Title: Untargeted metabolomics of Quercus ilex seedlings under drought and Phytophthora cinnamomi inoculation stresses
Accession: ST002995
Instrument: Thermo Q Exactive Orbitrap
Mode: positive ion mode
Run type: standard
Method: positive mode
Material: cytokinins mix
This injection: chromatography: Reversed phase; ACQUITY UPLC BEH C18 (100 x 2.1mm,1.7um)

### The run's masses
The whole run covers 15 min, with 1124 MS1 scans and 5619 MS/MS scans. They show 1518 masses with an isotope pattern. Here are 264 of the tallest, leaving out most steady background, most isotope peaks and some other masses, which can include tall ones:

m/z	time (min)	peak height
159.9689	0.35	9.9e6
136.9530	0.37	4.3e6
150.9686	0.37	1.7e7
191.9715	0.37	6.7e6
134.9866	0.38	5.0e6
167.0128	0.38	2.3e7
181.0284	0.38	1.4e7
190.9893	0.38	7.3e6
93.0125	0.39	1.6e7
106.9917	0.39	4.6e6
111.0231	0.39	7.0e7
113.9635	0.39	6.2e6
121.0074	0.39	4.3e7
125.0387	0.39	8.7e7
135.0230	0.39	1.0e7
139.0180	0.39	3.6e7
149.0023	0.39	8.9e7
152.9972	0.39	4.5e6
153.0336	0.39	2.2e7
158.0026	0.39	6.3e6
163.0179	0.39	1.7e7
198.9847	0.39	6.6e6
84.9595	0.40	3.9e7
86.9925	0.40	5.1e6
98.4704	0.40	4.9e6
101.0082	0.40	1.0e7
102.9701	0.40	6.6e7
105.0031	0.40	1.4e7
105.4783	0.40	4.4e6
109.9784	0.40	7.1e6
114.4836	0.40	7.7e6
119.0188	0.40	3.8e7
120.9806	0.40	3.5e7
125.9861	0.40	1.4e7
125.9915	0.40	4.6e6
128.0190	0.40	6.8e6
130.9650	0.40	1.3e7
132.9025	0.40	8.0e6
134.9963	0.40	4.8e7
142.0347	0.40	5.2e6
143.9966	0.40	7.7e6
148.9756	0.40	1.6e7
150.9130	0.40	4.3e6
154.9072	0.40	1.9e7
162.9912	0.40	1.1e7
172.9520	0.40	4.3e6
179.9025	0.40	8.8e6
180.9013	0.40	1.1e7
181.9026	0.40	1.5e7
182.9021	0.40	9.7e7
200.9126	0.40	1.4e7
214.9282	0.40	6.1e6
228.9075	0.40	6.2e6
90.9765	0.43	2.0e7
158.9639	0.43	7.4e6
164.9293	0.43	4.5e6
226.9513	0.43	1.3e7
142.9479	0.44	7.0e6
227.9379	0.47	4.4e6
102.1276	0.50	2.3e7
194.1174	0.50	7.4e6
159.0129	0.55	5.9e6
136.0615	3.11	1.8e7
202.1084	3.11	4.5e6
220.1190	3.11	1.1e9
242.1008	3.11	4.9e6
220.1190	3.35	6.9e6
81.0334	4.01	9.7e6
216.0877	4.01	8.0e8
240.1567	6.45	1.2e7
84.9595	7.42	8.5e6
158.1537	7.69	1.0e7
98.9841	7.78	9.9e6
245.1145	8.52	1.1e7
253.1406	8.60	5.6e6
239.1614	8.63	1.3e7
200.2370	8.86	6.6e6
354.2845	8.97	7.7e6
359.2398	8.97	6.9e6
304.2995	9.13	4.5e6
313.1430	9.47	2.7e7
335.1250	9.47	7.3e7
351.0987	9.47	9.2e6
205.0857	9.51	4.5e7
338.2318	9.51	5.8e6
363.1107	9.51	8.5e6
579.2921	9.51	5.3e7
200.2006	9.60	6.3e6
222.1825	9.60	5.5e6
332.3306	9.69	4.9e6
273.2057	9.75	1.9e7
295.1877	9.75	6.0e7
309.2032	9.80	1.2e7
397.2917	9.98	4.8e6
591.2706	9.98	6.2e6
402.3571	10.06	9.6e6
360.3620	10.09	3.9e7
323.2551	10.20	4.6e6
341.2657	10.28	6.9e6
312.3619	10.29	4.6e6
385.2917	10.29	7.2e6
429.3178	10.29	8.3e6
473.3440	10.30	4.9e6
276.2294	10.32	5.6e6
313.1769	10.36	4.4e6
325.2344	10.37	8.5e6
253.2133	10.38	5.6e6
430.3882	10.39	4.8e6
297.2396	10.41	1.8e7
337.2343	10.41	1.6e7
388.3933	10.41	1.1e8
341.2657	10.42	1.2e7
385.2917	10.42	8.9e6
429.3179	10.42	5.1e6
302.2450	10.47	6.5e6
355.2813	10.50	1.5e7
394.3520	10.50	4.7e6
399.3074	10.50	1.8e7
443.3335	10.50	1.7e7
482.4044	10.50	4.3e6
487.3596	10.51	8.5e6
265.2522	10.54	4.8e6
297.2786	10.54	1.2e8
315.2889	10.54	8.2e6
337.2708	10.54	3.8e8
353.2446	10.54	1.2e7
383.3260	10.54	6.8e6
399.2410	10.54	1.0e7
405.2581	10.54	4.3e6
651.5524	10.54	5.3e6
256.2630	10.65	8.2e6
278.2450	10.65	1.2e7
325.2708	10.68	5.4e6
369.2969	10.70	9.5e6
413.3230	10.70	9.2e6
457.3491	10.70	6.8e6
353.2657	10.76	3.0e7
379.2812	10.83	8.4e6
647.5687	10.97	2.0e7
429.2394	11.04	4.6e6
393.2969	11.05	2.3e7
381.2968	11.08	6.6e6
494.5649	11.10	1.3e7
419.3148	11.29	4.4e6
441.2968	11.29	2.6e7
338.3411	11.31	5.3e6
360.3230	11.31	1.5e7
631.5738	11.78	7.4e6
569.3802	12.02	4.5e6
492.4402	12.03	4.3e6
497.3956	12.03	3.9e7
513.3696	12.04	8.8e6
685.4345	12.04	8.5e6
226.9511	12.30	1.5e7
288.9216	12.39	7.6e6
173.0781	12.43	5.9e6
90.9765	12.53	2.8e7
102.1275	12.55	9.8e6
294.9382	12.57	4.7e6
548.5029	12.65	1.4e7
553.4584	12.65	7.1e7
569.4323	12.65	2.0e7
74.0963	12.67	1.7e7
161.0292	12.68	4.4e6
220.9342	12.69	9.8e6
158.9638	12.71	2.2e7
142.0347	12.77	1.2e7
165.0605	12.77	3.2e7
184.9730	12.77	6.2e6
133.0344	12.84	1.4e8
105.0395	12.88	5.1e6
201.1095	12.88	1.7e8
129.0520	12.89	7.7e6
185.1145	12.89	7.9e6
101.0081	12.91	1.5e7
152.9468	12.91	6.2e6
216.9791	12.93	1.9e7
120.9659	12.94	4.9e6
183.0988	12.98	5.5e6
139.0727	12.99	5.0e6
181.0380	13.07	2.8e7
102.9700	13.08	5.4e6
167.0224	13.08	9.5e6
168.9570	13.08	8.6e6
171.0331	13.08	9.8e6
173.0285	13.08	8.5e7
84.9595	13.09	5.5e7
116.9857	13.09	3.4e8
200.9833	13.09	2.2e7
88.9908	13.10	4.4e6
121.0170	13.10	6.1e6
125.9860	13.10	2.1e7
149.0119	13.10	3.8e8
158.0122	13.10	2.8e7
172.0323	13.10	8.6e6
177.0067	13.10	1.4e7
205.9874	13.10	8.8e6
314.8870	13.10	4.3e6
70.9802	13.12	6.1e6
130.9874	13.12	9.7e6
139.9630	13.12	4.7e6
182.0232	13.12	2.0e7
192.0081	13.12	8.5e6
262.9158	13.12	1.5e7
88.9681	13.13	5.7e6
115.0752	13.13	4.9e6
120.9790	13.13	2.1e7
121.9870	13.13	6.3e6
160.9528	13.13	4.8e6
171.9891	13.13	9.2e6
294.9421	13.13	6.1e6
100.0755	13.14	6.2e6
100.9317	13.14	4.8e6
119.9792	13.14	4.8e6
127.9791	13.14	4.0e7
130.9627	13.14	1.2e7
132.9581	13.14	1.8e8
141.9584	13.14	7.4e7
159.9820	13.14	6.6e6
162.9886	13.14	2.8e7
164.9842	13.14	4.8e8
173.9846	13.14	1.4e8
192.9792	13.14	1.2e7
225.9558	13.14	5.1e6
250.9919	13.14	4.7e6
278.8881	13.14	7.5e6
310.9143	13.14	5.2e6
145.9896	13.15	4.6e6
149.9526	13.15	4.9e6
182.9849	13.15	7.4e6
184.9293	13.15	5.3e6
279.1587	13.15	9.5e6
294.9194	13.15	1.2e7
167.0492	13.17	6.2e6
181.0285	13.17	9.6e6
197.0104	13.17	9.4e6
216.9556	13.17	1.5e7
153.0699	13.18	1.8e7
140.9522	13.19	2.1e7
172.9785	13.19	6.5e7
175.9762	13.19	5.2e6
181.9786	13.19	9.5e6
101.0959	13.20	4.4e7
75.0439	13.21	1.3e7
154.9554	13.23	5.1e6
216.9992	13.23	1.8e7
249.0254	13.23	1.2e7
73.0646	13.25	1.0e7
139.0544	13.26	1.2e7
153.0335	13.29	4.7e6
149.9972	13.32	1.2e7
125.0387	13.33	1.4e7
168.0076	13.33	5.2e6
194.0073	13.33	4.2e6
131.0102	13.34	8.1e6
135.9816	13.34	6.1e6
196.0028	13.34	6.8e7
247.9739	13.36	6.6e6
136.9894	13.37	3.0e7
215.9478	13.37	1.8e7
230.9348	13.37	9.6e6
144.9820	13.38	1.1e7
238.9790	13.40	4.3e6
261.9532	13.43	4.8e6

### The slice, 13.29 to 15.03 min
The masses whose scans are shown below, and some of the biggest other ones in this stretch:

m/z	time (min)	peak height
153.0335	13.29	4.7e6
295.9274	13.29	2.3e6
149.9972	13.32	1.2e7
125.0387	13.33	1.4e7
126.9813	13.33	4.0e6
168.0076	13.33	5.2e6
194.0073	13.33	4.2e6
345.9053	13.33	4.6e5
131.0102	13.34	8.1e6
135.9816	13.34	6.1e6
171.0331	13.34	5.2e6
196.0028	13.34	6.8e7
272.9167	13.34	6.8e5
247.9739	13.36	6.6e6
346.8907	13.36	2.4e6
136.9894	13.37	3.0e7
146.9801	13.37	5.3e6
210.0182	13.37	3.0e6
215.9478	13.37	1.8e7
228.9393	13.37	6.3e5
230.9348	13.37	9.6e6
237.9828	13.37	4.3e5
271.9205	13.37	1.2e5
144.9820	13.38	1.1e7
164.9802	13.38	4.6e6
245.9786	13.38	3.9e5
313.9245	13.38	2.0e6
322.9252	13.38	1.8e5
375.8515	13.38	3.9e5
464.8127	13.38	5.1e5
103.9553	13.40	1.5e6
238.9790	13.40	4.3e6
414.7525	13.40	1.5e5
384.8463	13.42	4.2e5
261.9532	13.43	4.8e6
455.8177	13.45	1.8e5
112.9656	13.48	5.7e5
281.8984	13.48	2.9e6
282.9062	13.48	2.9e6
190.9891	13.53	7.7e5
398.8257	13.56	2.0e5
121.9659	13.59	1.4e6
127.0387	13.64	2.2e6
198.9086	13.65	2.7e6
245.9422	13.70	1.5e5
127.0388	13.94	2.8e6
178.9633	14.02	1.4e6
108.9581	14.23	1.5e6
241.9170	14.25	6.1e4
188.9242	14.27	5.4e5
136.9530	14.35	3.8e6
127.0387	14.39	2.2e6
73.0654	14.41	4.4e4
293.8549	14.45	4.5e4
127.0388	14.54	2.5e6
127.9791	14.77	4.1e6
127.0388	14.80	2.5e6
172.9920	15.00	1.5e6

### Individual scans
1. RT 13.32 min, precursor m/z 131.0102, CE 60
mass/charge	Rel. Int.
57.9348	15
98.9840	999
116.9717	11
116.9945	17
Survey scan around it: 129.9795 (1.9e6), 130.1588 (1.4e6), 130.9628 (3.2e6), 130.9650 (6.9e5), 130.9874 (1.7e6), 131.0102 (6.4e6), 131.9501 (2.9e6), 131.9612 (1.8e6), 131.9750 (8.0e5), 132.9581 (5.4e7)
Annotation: Reads as inorganic or metal-containing ion. The spectrum may be mixed.

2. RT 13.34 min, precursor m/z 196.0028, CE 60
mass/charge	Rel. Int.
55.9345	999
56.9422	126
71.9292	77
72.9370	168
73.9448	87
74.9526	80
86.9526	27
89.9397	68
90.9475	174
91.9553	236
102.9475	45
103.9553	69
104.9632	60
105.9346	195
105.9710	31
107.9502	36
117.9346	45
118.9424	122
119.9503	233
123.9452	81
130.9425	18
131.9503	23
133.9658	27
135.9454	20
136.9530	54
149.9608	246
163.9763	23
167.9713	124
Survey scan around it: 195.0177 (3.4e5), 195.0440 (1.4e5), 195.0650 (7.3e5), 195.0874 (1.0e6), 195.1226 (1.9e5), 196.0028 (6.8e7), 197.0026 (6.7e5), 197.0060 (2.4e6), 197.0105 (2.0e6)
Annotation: Reads as inorganic or metal-containing ion.

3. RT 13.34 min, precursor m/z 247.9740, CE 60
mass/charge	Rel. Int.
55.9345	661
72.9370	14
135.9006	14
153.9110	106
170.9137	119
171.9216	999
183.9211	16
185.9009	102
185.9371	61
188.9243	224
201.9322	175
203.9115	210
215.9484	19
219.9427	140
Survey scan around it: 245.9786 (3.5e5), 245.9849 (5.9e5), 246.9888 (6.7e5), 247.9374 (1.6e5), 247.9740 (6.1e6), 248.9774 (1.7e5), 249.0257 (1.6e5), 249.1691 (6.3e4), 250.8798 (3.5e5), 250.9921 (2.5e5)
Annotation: Reads as inorganic or metal-containing ion.

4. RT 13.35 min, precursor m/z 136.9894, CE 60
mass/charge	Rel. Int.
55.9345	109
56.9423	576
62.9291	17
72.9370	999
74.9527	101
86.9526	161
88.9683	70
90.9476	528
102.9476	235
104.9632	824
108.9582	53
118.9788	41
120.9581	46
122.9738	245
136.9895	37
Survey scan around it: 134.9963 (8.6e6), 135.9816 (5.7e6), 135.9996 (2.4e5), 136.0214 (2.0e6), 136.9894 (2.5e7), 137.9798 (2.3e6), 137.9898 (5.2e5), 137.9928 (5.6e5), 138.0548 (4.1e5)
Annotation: Reads as inorganic or metal-containing ion.

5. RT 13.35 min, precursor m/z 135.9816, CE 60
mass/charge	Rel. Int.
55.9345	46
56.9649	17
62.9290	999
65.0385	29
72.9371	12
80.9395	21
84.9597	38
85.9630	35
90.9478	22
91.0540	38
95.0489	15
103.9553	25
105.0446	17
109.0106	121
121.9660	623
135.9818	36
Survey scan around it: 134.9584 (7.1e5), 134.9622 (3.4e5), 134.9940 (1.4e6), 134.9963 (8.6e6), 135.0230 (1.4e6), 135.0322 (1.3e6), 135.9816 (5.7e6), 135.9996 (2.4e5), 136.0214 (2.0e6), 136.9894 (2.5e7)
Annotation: Reads as inorganic or metal-containing ion.

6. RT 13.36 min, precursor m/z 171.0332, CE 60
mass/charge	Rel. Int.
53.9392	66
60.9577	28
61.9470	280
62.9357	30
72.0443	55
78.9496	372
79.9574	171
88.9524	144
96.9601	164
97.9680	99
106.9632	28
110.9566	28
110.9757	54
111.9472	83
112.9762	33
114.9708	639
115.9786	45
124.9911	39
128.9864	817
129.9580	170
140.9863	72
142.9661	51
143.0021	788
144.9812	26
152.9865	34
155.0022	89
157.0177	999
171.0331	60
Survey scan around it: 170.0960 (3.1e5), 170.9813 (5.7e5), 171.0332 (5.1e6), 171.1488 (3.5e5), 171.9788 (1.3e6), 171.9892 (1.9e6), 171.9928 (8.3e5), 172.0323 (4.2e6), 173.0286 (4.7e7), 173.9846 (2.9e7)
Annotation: Reads as inorganic or metal-containing ion.

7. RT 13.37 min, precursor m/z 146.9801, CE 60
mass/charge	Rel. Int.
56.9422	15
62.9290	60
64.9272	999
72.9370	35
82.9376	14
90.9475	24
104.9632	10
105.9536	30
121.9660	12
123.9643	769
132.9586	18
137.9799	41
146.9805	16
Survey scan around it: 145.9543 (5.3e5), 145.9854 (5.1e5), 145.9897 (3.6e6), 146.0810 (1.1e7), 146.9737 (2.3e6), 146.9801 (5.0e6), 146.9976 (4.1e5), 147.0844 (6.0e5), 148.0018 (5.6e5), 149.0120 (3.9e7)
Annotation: Reads as inorganic or metal-containing ion.

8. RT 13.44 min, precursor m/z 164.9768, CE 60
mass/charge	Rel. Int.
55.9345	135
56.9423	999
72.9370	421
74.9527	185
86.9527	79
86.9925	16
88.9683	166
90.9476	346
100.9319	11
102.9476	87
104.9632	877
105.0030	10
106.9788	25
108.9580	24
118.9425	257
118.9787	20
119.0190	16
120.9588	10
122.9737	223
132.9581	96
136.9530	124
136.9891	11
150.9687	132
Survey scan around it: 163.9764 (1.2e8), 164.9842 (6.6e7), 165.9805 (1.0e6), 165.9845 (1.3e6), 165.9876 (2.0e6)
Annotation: Reads as inorganic or metal-containing ion. The spectrum may be mixed.

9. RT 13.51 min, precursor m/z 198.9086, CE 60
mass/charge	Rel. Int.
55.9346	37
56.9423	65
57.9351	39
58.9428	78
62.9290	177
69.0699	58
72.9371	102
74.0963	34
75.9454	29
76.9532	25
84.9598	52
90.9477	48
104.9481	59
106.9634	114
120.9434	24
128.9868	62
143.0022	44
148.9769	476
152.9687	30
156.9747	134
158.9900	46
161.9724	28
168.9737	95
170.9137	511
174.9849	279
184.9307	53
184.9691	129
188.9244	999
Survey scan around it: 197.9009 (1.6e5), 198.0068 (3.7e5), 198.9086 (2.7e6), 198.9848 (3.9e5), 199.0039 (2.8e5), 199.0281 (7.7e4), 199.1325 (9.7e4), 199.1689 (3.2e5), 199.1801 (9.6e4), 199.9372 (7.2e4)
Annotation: Reads as inorganic or metal-containing ion.

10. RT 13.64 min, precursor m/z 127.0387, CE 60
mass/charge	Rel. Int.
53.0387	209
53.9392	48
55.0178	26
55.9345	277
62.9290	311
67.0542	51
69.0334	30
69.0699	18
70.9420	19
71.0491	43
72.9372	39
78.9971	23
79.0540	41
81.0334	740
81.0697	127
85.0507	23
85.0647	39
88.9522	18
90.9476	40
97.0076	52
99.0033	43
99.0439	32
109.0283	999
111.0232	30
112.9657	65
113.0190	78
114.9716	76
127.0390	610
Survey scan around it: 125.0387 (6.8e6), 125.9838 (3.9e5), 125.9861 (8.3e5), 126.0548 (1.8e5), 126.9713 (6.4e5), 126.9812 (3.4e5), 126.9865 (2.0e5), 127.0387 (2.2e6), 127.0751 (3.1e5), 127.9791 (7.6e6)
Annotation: The ion is C6H7O3+.
Annotated peaks: 127.0390: precursor | 109.0283: C6H5O2+ (H2O lost) | 81.0334: C5H5O+ (CH2O2 lost) | 71.0491: C4H7O+ (C2O2 lost) | 53.0387: C4H5+ (C2H2O3 lost)

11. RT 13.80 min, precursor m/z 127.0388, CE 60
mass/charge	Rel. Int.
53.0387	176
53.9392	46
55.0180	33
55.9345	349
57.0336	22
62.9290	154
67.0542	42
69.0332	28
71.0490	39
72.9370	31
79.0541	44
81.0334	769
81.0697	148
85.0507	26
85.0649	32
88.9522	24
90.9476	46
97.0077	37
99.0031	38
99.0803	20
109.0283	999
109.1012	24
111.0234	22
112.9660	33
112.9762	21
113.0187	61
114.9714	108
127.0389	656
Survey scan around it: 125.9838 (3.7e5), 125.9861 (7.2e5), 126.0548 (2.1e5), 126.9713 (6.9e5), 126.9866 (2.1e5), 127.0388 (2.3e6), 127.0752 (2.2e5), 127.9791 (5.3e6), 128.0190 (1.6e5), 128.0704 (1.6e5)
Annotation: The ion is C6H7O3+.
Annotated peaks: 127.0389: precursor | 109.0283: C6H5O2+ (H2O lost) | 81.0334: C5H5O+ (CH2O2 lost) | 53.0387: C4H5+ (C2H2O3 lost)

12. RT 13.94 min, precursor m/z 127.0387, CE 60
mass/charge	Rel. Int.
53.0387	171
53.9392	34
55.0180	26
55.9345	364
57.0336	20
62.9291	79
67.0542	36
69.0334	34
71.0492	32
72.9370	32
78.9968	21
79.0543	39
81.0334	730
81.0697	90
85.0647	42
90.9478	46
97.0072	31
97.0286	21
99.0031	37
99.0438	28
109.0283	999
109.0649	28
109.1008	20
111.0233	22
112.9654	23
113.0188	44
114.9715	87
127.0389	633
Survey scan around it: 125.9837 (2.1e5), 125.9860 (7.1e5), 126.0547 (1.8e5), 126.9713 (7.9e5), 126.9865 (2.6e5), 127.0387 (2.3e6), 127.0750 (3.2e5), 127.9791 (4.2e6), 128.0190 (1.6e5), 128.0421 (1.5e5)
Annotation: The ion is C6H7O3+.
Annotated peaks: 127.0389: precursor | 109.0283: C6H5O2+ (H2O lost) | 81.0334: C5H5O+ (CH2O2 lost) | 53.0387: C4H5+ (C2H2O3 lost)

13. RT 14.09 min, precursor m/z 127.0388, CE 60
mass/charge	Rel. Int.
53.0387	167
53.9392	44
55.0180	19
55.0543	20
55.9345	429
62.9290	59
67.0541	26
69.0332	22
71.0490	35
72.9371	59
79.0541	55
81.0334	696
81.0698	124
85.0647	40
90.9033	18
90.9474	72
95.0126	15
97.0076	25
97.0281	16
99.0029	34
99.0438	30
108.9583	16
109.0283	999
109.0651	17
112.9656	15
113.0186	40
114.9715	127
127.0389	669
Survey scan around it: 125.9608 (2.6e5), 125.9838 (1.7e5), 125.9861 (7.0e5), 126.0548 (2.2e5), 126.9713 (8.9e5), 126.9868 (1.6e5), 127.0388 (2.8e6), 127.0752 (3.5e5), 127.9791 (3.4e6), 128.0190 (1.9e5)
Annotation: The ion is C6H7O3+.
Annotated peaks: 127.0389: precursor | 109.0283: C6H5O2+ (H2O lost) | 81.0334: C5H5O+ (CH2O2 lost) | 53.0387: C4H5+ (C2H2O3 lost)

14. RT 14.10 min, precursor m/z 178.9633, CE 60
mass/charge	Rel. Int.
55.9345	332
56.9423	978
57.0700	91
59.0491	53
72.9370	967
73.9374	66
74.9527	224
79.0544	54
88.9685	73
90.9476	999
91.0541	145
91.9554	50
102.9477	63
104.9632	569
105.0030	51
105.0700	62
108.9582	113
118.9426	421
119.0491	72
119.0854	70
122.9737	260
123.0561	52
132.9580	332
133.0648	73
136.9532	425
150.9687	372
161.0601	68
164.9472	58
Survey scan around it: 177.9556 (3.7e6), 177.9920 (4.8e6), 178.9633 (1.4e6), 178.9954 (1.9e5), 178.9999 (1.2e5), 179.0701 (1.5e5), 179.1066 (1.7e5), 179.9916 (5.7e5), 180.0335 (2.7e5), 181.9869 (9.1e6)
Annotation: Reads as inorganic or metal-containing ion.

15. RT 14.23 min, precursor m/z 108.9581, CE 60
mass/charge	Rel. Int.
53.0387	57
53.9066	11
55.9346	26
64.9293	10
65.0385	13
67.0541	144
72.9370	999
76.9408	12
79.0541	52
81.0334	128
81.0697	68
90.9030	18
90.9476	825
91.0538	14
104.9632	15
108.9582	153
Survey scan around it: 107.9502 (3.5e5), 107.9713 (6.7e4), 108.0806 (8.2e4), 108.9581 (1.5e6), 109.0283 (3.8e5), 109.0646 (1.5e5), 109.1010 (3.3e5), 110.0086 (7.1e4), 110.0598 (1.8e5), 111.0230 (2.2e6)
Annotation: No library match. No confident formula. Losses from the precursor: H2O to 90.9476, 2 H2O to 72.9370.

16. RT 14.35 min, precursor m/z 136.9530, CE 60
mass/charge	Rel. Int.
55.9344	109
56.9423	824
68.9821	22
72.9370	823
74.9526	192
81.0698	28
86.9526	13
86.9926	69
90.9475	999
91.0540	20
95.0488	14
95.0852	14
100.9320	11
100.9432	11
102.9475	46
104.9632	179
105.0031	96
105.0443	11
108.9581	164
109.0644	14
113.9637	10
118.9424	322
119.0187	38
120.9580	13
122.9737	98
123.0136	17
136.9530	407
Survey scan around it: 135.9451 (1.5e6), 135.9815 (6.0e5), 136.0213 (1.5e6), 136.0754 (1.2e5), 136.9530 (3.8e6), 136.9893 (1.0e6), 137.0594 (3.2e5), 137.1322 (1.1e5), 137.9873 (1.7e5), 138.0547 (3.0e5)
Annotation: Reads as inorganic or metal-containing ion.

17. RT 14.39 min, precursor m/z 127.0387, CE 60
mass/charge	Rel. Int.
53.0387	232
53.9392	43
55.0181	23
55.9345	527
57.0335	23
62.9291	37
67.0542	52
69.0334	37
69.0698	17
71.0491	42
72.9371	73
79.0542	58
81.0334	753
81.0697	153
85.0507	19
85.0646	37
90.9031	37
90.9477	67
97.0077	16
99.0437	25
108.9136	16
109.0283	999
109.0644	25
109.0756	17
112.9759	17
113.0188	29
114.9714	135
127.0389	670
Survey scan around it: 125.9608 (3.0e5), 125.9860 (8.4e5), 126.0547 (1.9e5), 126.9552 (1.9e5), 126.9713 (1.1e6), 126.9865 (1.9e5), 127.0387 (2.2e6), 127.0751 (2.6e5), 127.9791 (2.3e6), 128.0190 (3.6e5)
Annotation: The ion is C6H7O3+.
Annotated peaks: 127.0389: precursor | 109.0283: C6H5O2+ (H2O lost) | 81.0334: C5H5O+ (CH2O2 lost) | 71.0491: C4H7O+ (C2O2 lost) | 53.0387: C4H5+ (C2H2O3 lost)

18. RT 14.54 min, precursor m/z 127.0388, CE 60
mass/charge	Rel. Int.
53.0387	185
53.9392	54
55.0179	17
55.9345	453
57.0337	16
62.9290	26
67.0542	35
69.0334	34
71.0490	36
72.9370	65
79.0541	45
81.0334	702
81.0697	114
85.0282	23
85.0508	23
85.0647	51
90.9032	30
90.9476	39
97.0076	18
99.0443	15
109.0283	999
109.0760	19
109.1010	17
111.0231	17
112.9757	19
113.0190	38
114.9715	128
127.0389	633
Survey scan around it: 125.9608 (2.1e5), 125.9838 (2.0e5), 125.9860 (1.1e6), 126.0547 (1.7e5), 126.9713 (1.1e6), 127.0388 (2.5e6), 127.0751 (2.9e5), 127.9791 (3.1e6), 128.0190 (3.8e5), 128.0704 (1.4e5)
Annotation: The ion is C6H7O3+.
Annotated peaks: 127.0389: precursor | 109.0283: C6H5O2+ (H2O lost) | 81.0334: C5H5O+ (CH2O2 lost) | 53.0387: C4H5+ (C2H2O3 lost)

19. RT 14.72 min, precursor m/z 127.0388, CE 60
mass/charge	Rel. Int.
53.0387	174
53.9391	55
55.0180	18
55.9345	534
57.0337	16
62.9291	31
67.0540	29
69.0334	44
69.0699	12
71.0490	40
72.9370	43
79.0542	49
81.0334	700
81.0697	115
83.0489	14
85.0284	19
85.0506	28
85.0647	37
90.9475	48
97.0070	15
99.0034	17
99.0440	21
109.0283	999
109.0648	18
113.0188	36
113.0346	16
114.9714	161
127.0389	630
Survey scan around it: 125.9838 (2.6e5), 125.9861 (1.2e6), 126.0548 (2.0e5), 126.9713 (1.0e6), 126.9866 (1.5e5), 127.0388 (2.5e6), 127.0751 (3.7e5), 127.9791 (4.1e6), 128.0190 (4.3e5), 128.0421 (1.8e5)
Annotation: The ion is C6H7O3+.
Annotated peaks: 127.0389: precursor | 109.0283: C6H5O2+ (H2O lost) | 81.0334: C5H5O+ (CH2O2 lost) | 69.0334: C4H5O+ (C2H2O2 lost) | 53.0387: C4H5+ (C2H2O3 lost)

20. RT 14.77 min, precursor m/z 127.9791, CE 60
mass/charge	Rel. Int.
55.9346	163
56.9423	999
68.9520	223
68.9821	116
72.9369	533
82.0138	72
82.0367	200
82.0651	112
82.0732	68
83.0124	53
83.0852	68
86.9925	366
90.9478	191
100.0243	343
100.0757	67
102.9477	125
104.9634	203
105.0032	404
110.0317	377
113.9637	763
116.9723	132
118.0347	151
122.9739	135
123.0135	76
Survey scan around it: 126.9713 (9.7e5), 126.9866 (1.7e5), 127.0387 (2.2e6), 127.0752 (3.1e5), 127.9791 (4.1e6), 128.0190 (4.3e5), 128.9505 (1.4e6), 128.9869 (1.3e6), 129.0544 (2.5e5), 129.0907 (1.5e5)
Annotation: Reads as iron adduct ion (FeC3H6NO+).

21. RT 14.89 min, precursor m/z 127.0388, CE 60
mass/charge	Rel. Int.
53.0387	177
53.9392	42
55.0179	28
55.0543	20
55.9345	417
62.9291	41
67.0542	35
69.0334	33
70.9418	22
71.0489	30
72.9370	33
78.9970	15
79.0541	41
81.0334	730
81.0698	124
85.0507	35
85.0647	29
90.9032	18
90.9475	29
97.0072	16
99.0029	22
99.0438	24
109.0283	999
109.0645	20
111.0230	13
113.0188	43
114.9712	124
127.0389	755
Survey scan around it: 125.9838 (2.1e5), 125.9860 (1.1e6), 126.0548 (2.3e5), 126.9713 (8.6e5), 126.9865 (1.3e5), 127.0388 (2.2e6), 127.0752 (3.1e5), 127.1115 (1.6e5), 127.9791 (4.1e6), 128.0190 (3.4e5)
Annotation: The ion is C6H7O3+.
Annotated peaks: 127.0389: precursor | 109.0283: C6H5O2+ (H2O lost) | 81.0334: C5H5O+ (CH2O2 lost) | 53.0387: C4H5+ (C2H2O3 lost)

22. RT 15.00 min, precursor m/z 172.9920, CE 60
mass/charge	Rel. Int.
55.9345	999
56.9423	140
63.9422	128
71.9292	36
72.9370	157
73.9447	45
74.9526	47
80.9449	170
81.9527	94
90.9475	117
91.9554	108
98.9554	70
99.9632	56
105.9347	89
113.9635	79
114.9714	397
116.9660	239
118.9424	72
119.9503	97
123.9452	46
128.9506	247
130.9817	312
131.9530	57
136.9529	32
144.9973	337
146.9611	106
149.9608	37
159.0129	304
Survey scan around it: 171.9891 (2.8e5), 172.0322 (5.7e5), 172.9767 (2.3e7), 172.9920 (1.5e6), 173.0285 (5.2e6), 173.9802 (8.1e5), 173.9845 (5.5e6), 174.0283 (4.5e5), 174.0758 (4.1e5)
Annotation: Reads as inorganic or metal-containing ion. The spectrum may be mixed.

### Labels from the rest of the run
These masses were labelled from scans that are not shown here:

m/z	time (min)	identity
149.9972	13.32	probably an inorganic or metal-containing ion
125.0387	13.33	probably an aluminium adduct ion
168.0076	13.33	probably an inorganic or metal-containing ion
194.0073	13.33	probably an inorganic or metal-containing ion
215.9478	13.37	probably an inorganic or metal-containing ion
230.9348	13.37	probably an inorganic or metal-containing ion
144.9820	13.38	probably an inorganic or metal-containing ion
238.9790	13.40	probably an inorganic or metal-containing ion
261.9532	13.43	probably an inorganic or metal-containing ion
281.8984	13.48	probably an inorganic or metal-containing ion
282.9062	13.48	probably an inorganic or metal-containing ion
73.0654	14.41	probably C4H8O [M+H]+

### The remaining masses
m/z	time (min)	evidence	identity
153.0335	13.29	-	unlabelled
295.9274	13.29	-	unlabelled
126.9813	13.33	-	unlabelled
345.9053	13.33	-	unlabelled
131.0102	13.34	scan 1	probably an inorganic or metal-containing ion
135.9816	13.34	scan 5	probably an inorganic or metal-containing ion
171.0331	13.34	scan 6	probably an inorganic or metal-containing ion
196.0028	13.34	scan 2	probably an inorganic or metal-containing ion
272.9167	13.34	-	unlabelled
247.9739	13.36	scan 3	probably an inorganic or metal-containing ion
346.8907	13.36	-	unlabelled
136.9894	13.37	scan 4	probably an inorganic or metal-containing ion
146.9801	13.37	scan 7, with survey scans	probably an isotope peak of 144.9820
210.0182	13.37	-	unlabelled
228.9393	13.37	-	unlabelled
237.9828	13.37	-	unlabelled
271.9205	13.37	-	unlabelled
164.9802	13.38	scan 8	probably an inorganic or metal-containing ion
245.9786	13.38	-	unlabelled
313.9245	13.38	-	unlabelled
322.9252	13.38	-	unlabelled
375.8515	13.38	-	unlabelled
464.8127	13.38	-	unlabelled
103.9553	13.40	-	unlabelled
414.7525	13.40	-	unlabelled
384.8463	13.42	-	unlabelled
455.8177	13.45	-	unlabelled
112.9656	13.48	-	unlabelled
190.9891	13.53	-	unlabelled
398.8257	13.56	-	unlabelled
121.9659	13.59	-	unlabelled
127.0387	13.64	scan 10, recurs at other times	C6H7O3+ (perhaps background, or a peak's tail)
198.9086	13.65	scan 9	probably an inorganic or metal-containing ion
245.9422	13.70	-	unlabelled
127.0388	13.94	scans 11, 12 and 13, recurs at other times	C6H7O3+ (perhaps background, or a peak's tail)
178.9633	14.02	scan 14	probably an inorganic or metal-containing ion
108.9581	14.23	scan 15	unlabelled
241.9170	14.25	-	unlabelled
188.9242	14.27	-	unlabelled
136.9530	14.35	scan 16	probably an inorganic or metal-containing ion
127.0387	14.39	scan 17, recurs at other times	C6H7O3+ (perhaps background, or a peak's tail)
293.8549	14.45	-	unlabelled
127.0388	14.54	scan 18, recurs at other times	C6H7O3+ (perhaps background, or a peak's tail)
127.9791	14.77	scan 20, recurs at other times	probably an iron adduct ion (perhaps background, or a peak's tail)
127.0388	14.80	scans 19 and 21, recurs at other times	C6H7O3+ (perhaps background, or a peak's tail)
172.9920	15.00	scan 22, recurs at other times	probably an inorganic or metal-containing ion (perhaps background, or a peak's tail)